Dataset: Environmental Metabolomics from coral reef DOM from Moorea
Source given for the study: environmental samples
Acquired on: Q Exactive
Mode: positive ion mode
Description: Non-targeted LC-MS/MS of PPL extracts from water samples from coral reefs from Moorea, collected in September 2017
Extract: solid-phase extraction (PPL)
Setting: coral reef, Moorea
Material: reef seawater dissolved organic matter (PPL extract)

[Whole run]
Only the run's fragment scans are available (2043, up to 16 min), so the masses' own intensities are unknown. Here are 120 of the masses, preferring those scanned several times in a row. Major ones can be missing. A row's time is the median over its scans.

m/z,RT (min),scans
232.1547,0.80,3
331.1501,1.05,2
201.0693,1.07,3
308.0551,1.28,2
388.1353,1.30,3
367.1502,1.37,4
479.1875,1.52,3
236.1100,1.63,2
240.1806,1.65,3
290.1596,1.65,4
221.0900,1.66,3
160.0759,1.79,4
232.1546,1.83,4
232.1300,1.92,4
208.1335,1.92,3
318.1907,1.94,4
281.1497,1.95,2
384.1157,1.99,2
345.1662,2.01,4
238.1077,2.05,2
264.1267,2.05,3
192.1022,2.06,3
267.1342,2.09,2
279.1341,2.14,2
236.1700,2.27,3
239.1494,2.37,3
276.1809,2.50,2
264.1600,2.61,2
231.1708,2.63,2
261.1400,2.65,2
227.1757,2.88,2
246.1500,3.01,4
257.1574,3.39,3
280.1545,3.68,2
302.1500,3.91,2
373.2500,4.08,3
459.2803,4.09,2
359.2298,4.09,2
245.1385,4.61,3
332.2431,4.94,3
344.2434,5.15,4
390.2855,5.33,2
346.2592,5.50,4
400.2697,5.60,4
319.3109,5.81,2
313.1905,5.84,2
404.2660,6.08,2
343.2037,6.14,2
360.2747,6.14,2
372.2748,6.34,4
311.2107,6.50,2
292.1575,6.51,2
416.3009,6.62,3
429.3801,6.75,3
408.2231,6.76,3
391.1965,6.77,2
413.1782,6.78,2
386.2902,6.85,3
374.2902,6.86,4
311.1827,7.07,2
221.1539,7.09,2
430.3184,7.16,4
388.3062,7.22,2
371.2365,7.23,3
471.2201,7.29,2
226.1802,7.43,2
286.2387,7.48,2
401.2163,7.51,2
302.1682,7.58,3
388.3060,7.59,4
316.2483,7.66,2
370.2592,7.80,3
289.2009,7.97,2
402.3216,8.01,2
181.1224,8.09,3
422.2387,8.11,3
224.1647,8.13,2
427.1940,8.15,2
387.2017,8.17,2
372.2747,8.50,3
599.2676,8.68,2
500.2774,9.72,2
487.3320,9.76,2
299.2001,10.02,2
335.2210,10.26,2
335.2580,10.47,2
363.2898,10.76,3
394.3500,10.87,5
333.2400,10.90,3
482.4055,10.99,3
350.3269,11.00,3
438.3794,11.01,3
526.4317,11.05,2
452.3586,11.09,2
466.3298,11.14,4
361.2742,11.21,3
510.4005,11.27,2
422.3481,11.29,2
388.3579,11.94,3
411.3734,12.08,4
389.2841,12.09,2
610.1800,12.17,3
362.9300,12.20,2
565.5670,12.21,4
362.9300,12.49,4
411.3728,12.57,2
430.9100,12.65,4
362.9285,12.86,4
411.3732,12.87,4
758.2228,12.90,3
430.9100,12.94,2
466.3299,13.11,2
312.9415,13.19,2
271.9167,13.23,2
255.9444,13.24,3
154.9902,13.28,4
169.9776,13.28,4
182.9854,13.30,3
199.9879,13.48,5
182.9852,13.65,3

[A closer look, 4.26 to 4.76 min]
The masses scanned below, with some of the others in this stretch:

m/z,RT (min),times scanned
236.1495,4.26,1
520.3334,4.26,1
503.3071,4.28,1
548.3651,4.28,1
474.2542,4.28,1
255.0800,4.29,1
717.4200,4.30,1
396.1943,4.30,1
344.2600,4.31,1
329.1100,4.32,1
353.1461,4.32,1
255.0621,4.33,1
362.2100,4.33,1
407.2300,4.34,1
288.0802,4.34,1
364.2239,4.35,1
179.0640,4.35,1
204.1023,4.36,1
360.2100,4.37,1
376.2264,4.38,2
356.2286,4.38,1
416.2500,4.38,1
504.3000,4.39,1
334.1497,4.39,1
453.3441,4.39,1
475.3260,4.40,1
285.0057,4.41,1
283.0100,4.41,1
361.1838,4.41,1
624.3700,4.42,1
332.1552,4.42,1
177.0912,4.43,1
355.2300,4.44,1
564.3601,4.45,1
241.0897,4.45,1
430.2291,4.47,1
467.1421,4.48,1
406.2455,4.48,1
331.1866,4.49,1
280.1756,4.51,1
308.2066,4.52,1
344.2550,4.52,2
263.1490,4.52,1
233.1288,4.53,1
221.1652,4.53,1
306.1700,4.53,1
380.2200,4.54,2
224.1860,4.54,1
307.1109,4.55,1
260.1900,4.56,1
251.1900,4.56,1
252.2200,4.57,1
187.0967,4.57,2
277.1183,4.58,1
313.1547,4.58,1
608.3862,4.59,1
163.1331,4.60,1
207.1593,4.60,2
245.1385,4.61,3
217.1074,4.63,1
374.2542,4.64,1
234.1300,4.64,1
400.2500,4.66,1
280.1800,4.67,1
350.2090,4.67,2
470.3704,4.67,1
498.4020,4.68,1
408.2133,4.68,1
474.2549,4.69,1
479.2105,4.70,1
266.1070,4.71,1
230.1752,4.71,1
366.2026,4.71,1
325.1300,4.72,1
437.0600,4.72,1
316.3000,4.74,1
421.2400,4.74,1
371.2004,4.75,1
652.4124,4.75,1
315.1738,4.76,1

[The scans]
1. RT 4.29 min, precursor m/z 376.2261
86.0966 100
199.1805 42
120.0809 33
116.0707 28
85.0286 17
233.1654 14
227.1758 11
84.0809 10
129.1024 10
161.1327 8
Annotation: Small ions: 120.0809 C8H10N+, 116.0707 C5H10NO2+, 86.0966 C5H12N+, 85.0286 C4H5O2+, 84.0809 C5H10N+. Possible markers: 120.0809 (phenylalanine immonium), 86.0966 (leucine or isoleucine immonium). Ranked ion formulas (unconfirmed): C17H34N3O4S+ 0.37. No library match.

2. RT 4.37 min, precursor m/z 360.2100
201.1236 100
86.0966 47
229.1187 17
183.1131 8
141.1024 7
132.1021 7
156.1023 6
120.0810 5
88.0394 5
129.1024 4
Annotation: Small ions: 156.1023 C8H14NO2+, 141.1024 C7H13N2O+, 132.1021 C6H14NO2+, 86.0966 C5H12N+. Possible markers: 86.0966 (leucine or isoleucine immonium). No confident formula. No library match.

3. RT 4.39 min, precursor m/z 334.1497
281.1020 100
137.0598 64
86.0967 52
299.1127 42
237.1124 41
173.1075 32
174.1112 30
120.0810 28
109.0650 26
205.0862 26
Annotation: Mass differences fit H2O + NH3 to 299.1127. Fragment formulas: 299.1127 C14H19O7+, 281.1020 C14H17O6+, 237.1124 C13H17O4+, 205.0862 C12H13O3+, 137.0598 C8H9O2+, 109.0650 C7H9O+. Best ion formula, uncertain: C14H24NO8+.

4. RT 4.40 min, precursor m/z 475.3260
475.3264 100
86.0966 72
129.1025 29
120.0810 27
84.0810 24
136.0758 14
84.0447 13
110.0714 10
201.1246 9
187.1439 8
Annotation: [M+Na]+ of C24H44N4O4; a weak lead is O=C1CCCCCNC(=O)CCCCCNC(=O)CCCCCNC(=O)CCCCCN1 or something close to it. Likely class: Lactams. This ion alone may not settle the call.

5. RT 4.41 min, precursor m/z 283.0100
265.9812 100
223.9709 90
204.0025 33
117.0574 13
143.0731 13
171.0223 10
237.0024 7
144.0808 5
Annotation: Assigned ions: 265.9812 C11H9BrNO2+, 237.0024 C10H10BrN2+, 223.9709 C9H7BrNO+. Best ion formula, uncertain: C11H12BrN2O2+.

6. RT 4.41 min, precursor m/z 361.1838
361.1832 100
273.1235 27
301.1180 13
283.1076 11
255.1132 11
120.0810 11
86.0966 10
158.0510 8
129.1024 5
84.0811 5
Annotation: Small ions: 129.1024 C6H13N2O+, 120.0810 C8H10N+, 86.0966 C5H12N+, 84.0811 C5H10N+. Possible markers: 120.0810 (phenylalanine immonium), 86.0966 (leucine or isoleucine immonium), 84.0811 (lysine or pipecolate immonium). No confident formula. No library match.

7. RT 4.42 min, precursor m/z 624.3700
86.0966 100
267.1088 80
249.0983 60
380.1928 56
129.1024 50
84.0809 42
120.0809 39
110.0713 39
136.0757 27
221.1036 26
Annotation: Likely formula C29H49N7O8 ([M+H]+, ion C29H50N7O8+).

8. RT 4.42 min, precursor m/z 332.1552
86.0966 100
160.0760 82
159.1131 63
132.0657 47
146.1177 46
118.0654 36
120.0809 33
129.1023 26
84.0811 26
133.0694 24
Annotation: Best ion formula, uncertain: C11H26NO10+. A better scan would help confirm this.

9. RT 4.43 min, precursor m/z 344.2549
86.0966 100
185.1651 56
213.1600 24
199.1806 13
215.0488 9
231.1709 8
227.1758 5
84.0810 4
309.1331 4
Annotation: [M+H]+ of C17H33N3O4; a weak lead is Val-Leu-Ile, CCC(C)C(NC(=O)C(CC(C)C)NC(=O)C(N)C(C)C)C(=O)O or something close to it. Likely class: Polypeptides.

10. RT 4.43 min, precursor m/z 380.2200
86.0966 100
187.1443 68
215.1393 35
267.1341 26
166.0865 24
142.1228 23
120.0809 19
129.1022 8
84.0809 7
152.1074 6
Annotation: [M+H]+ of C19H29N3O5; a weak lead is Ile-Thr-Phe, CCC(C)C(N)C(=O)NC(C(=O)NC(Cc1ccccc1)C(=O)O)C(C)O or something close to it. Likely class: Polypeptides.

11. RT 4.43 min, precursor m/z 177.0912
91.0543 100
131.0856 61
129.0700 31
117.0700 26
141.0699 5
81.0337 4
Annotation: Likely formula C11H12O2 ([M+H]+, ion C11H13O2+).

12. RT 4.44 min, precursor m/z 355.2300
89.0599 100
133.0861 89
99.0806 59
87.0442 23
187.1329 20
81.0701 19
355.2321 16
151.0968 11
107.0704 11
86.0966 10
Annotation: Small ions: 133.0861 C6H13O3+, 99.0806 C6H11O+, 89.0599 C4H9O2+, 87.0442 C4H7O2+, 81.0701 C6H9+. Possible markers: 133.0861 (polyethylene glycol unit), 89.0599 (polyethylene glycol unit). No confident formula. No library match.

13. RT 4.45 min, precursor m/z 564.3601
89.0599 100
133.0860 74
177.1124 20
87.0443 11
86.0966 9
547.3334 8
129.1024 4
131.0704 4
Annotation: Fragment formulas: 133.0860 C6H13O3+, 89.0599 C4H9O2+. Ion formula C24H54NO13+; adduct and structure open. Likely class: Organooxygen compounds.

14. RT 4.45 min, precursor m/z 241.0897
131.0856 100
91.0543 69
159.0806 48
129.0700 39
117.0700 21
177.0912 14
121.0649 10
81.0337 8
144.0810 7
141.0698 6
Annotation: Assigned product ions: 131.0856 C10H11+, 91.0543 C7H7+. Best ion formula, uncertain: C12H17O3S+.

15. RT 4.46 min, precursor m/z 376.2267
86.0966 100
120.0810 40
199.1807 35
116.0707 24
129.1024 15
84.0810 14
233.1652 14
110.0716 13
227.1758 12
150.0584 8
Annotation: Small ions: 129.1024 C6H13N2O+, 120.0810 C8H10N+, 116.0707 C5H10NO2+, 86.0966 C5H12N+, 84.0810 C5H10N+. Possible markers: 120.0810 (phenylalanine immonium), 86.0966 (leucine or isoleucine immonium). Ranked ion formulas (unconfirmed): C17H34N3O4S+ 0.37. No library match.

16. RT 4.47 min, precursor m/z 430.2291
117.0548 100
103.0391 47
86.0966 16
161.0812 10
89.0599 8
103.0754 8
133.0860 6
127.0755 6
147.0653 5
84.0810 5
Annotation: Likely COC(=O)COCCOCCOCCOCCOCCOCCOCC(=O)O (C17H32O11, [M+NH4]+). Likely class: Carboxylic acids and derivatives.
Ranked candidates for C17H32O11 [M+NH4]+:
- COC(=O)COCCOCCOCCOCCOCCOCCOCC(=O)O: 0.72
- something else: 0.28

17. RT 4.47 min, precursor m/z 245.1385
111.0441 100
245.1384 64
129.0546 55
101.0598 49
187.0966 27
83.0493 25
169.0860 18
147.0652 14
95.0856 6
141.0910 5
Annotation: Ion formula C12H21O5+; adduct and structure open.

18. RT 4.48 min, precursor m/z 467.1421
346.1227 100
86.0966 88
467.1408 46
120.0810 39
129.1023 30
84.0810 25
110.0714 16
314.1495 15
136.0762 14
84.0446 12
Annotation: Small ions: 129.1023 C6H13N2O+, 120.0810 C8H10N+, 110.0714 C5H8N3+, 86.0966 C5H12N+, 84.0810 C5H10N+. Possible markers: 120.0810 (phenylalanine immonium), 110.0714 (histidine immonium), 86.0966 (leucine or isoleucine immonium). Ranked ion formulas (unconfirmed): C18H21F2N8O3S+ 0.79; C20H27N4O5S2+ 0.21. Top candidate: [M+H]+ of C18H20F2N8O3S. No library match.

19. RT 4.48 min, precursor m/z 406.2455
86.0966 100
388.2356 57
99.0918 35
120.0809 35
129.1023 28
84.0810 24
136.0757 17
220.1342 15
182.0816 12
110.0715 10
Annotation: Likely formula C20H31N5O4 ([M+H]+, ion C20H32N5O4+). Likely class: Carboxylic acids and derivatives.

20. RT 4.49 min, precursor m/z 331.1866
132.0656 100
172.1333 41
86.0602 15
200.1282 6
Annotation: Assigned product ions: 172.1333 C9H18NO2+, 132.0656 C5H10NO3+, 86.0602 C4H8NO+. Likely formula C15H26N2O6 ([M+H]+, ion C15H27N2O6+). Likely class: Carboxylic acids and derivatives.

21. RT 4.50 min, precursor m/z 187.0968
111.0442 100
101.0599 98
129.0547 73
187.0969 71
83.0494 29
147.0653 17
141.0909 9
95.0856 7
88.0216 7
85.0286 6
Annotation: Ion formula C9H15O4+; adduct and structure open.

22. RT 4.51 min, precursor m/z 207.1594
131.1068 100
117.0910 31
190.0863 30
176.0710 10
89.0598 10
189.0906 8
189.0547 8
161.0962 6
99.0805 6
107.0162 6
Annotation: Fragments: 131.1068 C7H15O2+, 117.0910 C6H13O2+. Likely formula C10H22O4 ([M+H]+, ion C10H23O4+). Likely class: Organooxygen compounds.

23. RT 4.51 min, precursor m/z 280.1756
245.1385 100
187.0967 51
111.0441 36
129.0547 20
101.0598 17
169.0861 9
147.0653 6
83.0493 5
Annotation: Ion formula C12H26NO6+; adduct and structure open. Likely class: Fatty Acyls.

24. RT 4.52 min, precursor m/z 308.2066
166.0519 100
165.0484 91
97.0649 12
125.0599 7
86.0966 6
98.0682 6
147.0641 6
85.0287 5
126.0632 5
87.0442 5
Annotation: Small ions: 97.0649 C6H9O+, 86.0966 C5H12N+, 85.0287 C4H5O2+. No confident formula. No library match.

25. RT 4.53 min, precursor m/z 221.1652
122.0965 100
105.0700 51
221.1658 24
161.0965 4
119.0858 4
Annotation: Likely formula C13H20N2O ([M+H]+, ion C13H21N2O+).
Ranked candidates for C13H20N2O [M+H]+:
- 3-amino-3-methyl-N-(2-phenylethyl)butanamide, CC(C)(N)CC(=O)NCCc1ccccc1 (in silico): 0.05
- 1-tert-butyl-3-(2-phenylethyl)urea, CC(C)(C)NC(=O)NCCc1ccccc1: 0.05
- something else: 0.90

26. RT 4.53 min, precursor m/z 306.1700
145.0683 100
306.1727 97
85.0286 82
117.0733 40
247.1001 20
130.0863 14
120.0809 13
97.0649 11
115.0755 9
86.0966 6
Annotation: Small ions: 130.0863 C6H12NO2+, 120.0809 C8H10N+, 115.0755 C6H11O2+, 97.0649 C6H9O+, 85.0286 C4H5O2+. No confident formula. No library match.

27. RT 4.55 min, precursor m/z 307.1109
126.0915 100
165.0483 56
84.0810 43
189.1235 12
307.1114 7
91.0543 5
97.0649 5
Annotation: Small ions: 126.0915 C7H12NO+, 91.0543 C7H7+, 84.0810 C5H10N+. Possible markers: 84.0810 (lysine or pipecolate immonium). Ranked ion formulas (unconfirmed): C15H19N2O3S+ 0.80. Top candidate: [M+H]+ of C15H18N2O3S. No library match.

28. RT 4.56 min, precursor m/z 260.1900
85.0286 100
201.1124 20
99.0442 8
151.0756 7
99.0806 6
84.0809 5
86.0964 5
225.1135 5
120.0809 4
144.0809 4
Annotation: Small ions: 84.0809 C5H10N+. No confident formula. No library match.

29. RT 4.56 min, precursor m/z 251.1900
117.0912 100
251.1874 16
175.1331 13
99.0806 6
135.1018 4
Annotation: No confident formula. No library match.

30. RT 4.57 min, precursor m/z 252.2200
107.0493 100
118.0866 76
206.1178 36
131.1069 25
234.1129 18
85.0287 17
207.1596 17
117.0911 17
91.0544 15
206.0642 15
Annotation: No confident formula. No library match.

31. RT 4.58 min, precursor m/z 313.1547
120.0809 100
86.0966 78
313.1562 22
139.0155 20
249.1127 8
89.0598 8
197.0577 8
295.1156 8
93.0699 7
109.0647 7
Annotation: Assigned product ions: 120.0809 C8H10N+, 109.0647 C7H9O+, 93.0699 C7H9+, 86.0966 C5H12N+. Likely formula C18H20N2O3 ([M+H]+, ion C18H21N2O3+). Likely class: Carboxylic acids and derivatives.
Ranked candidates for C18H20N2O3 [M+H]+:
- Phe-Phe, NC(Cc1ccccc1)C(=O)NC(Cc1ccccc1)C(=O)O: 0.26
- something else: 0.74

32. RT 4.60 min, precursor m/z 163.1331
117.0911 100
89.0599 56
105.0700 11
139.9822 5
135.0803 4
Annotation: Likely formula C8H18O3 ([M+H]+, ion C8H19O3+).
Ranked candidates for C8H18O3 [M+H]+:
- Diethylene glycol diethyl ether, CCOCCOCCOCC: 0.31
- 2,2-diethoxy-1-methoxypropane, CCOC(C)(COC)OCC: 0.12
- 1,1,2-triethoxyethane, CCOCC(OCC)OCC: 0.05
- 1,1-diethoxy-3-methoxypropane, CCOC(CCOC)OCC: 0.03
- 1,1-diethoxy-2-methoxypropane, CCOC(OCC)C(C)OC: 0.03
- something else: 0.46

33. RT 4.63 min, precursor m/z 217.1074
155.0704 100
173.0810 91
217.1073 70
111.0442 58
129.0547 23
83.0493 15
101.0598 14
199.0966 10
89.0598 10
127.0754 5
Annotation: Peaks explained: 173.0810 C8H13O4+, 155.0704 C8H11O3+, 129.0547 C6H9O3+, 111.0442 C6H7O2+. Ion formula C10H17O5+; adduct and structure open.

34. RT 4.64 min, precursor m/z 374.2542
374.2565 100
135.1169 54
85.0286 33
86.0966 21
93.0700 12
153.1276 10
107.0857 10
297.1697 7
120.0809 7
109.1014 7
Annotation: [M+H]+ of CAR 12:1;O2, C19H35NO6 (rule-based lipid annotation).

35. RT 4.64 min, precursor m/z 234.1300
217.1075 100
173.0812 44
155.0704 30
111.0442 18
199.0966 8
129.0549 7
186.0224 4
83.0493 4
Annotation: No confident formula. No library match.

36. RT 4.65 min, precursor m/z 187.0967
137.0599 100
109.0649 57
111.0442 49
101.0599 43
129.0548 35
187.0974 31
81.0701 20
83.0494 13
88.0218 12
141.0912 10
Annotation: Ion formula C9H15O4+; adduct and structure open.

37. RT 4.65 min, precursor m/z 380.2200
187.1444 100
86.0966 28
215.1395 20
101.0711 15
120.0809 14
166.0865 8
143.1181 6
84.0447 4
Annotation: Likely formula C19H29N3O5 ([M+H]+, ion C19H30N3O5+). Likely class: Polypeptides.
Ranked candidates for C19H29N3O5 [M+H]+:
- Thr-Ile-Phe, CCC(C)C(NC(=O)C(N)C(C)O)C(=O)NC(Cc1ccccc1)C(=O)O: 0.44
- Thr-Leu-Phe, CC(C)CC(NC(=O)C(N)C(C)O)C(=O)NC(Cc1ccccc1)C(=O)O: 0.07
- something else: 0.49

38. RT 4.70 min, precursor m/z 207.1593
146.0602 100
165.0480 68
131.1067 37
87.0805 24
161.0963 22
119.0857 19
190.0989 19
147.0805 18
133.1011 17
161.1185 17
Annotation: Mass differences fit C2H6O to 161.1185. Ion formula C10H23O4+; adduct and structure open. A better scan would help confirm this. Some main peaks are unassigned, so the spectrum may be mixed.

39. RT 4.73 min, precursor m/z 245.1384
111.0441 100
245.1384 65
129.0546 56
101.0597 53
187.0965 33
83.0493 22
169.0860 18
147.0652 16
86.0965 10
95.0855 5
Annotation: Ion formula C12H21O5+; adduct and structure open.

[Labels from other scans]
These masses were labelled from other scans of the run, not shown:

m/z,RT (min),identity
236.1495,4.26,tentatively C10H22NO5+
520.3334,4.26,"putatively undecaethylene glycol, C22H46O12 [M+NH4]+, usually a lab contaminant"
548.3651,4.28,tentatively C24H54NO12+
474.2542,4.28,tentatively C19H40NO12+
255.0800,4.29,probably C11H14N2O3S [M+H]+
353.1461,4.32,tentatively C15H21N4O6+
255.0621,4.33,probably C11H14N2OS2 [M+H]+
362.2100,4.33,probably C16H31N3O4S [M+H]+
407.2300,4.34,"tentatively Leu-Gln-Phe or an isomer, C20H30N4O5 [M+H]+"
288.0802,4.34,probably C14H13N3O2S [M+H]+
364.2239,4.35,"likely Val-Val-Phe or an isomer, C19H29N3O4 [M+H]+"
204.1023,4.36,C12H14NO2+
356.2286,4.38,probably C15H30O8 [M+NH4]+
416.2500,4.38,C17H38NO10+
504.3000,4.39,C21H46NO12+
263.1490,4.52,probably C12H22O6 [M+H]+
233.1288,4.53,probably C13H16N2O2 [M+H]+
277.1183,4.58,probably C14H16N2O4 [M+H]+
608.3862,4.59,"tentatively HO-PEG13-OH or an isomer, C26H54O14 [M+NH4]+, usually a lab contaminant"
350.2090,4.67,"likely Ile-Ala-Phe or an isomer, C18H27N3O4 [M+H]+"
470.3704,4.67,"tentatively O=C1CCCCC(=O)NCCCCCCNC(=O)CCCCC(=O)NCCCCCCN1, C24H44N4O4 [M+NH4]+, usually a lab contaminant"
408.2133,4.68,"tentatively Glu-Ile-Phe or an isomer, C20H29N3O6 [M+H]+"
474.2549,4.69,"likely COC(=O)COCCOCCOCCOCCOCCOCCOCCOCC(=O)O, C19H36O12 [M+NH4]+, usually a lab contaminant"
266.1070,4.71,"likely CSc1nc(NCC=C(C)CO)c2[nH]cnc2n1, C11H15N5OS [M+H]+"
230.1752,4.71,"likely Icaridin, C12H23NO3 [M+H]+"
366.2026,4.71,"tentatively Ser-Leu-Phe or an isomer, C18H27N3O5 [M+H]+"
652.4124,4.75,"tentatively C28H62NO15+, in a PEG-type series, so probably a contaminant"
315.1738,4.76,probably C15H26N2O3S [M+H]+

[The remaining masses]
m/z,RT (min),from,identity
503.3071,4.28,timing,"probably [M+H]+ of the molecule that gives 520.3334 (putatively undecaethylene glycol), usually a lab contaminant"
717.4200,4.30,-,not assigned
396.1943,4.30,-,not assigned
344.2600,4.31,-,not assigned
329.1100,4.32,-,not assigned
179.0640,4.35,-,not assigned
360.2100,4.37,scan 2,not assigned
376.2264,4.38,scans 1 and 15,not assigned
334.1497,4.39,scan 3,tentatively C14H24NO8+
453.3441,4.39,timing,"probably [M+H]+ of the molecule that gives 475.3260 (tentatively O=C1CCCCCNC(=O)CCCCCNC(=O)CCCCCNC(=O)CCCCCN1 or an isomer), usually a lab contaminant"
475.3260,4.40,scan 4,"tentatively O=C1CCCCCNC(=O)CCCCCNC(=O)CCCCCNC(=O)CCCCCN1 or an isomer, C24H44N4O4 [M+Na]+, usually a lab contaminant"
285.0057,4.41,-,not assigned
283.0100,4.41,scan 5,tentatively C11H12BrN2O2+
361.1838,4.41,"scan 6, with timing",probably [M+Na]+ of the molecule that gives 356.2286 (C15H30O8)
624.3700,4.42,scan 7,probably C29H49N7O8 [M+H]+
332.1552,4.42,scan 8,tentatively C11H26NO10+
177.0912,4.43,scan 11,probably C11H12O2 [M+H]+
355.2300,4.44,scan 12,not assigned
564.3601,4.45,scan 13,"C24H54NO13+, in a PEG-type series, so probably a contaminant"
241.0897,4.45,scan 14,tentatively C12H17O3S+
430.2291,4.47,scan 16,"likely COC(=O)COCCOCCOCCOCCOCCOCCOCC(=O)O, C17H32O11 [M+NH4]+, usually a lab contaminant"
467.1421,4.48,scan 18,not assigned
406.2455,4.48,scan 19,probably C20H31N5O4 [M+H]+
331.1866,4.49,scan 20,probably C15H26N2O6 [M+H]+
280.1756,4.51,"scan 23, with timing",probably [M+NH4]+ of the molecule that gives 263.1490 (C12H22O6)
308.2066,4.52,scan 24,not assigned
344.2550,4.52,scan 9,"tentatively Val-Leu-Ile or an isomer, C17H33N3O4 [M+H]+"
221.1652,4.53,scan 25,probably C13H20N2O [M+H]+
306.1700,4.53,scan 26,not assigned
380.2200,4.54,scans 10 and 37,"tentatively Ile-Thr-Phe or an isomer, C19H29N3O5 [M+H]+"
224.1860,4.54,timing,probably [M+NH4]+ of the molecule that gives 207.1593 (C10H22O4)
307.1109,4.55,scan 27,not assigned
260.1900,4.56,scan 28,not assigned
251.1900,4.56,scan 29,not assigned
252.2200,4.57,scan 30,not assigned
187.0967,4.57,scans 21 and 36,C9H15O4+
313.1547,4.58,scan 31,probably C18H20N2O3 [M+H]+
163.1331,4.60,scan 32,probably C8H18O3 [M+H]+
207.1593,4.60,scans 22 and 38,probably C10H22O4 [M+H]+
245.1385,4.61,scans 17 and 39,C12H21O5+
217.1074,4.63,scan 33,C10H17O5+
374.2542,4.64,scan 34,"CAR 12:1;O2, C19H35NO6 [M+H]+"
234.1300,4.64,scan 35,not assigned
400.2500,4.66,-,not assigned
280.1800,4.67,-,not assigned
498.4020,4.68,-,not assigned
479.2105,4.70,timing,"probably [M+Na]+ of the molecule that gives 474.2549 (likely COC(=O)COCCOCCOCCOCCOCCOCCOCCOCC(=O)O), usually a lab contaminant"
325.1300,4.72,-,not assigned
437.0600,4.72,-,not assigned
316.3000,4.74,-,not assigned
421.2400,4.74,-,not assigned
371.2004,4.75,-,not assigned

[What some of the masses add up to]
- At 4.26 min, 2 masses probably come from one molecule, putatively undecaethylene glycol (C22H46O12), usually a lab contaminant: 520.3334 [M+NH4]+ and 503.3071 [M+H]+.
- At 4.38 min, 2 masses probably come from one molecule, C15H30O8: 356.2286 [M+NH4]+ and 361.1838 [M+Na]+.
- At 4.40 min, 2 masses probably come from one molecule, tentatively O=C1CCCCCNC(=O)CCCCCNC(=O)CCCCCNC(=O)CCCCCN1 or an isomer (C24H44N4O4), usually a lab contaminant: 475.3260 [M+Na]+ and 453.3441 [M+H]+.
- At 4.52 min, 2 masses probably come from one molecule, C12H22O6: 263.1490 [M+H]+ and 280.1756 [M+NH4]+.
- At 4.60 min, 2 masses probably come from one molecule, C10H22O4: 207.1593 [M+H]+ and 224.1860 [M+NH4]+.
- At 4.69 min, 2 masses probably come from one molecule, likely COC(=O)COCCOCCOCCOCCOCCOCCOCCOCC(=O)O (C19H36O12), usually a lab contaminant: 474.2549 [M+NH4]+ and 479.2105 [M+Na]+.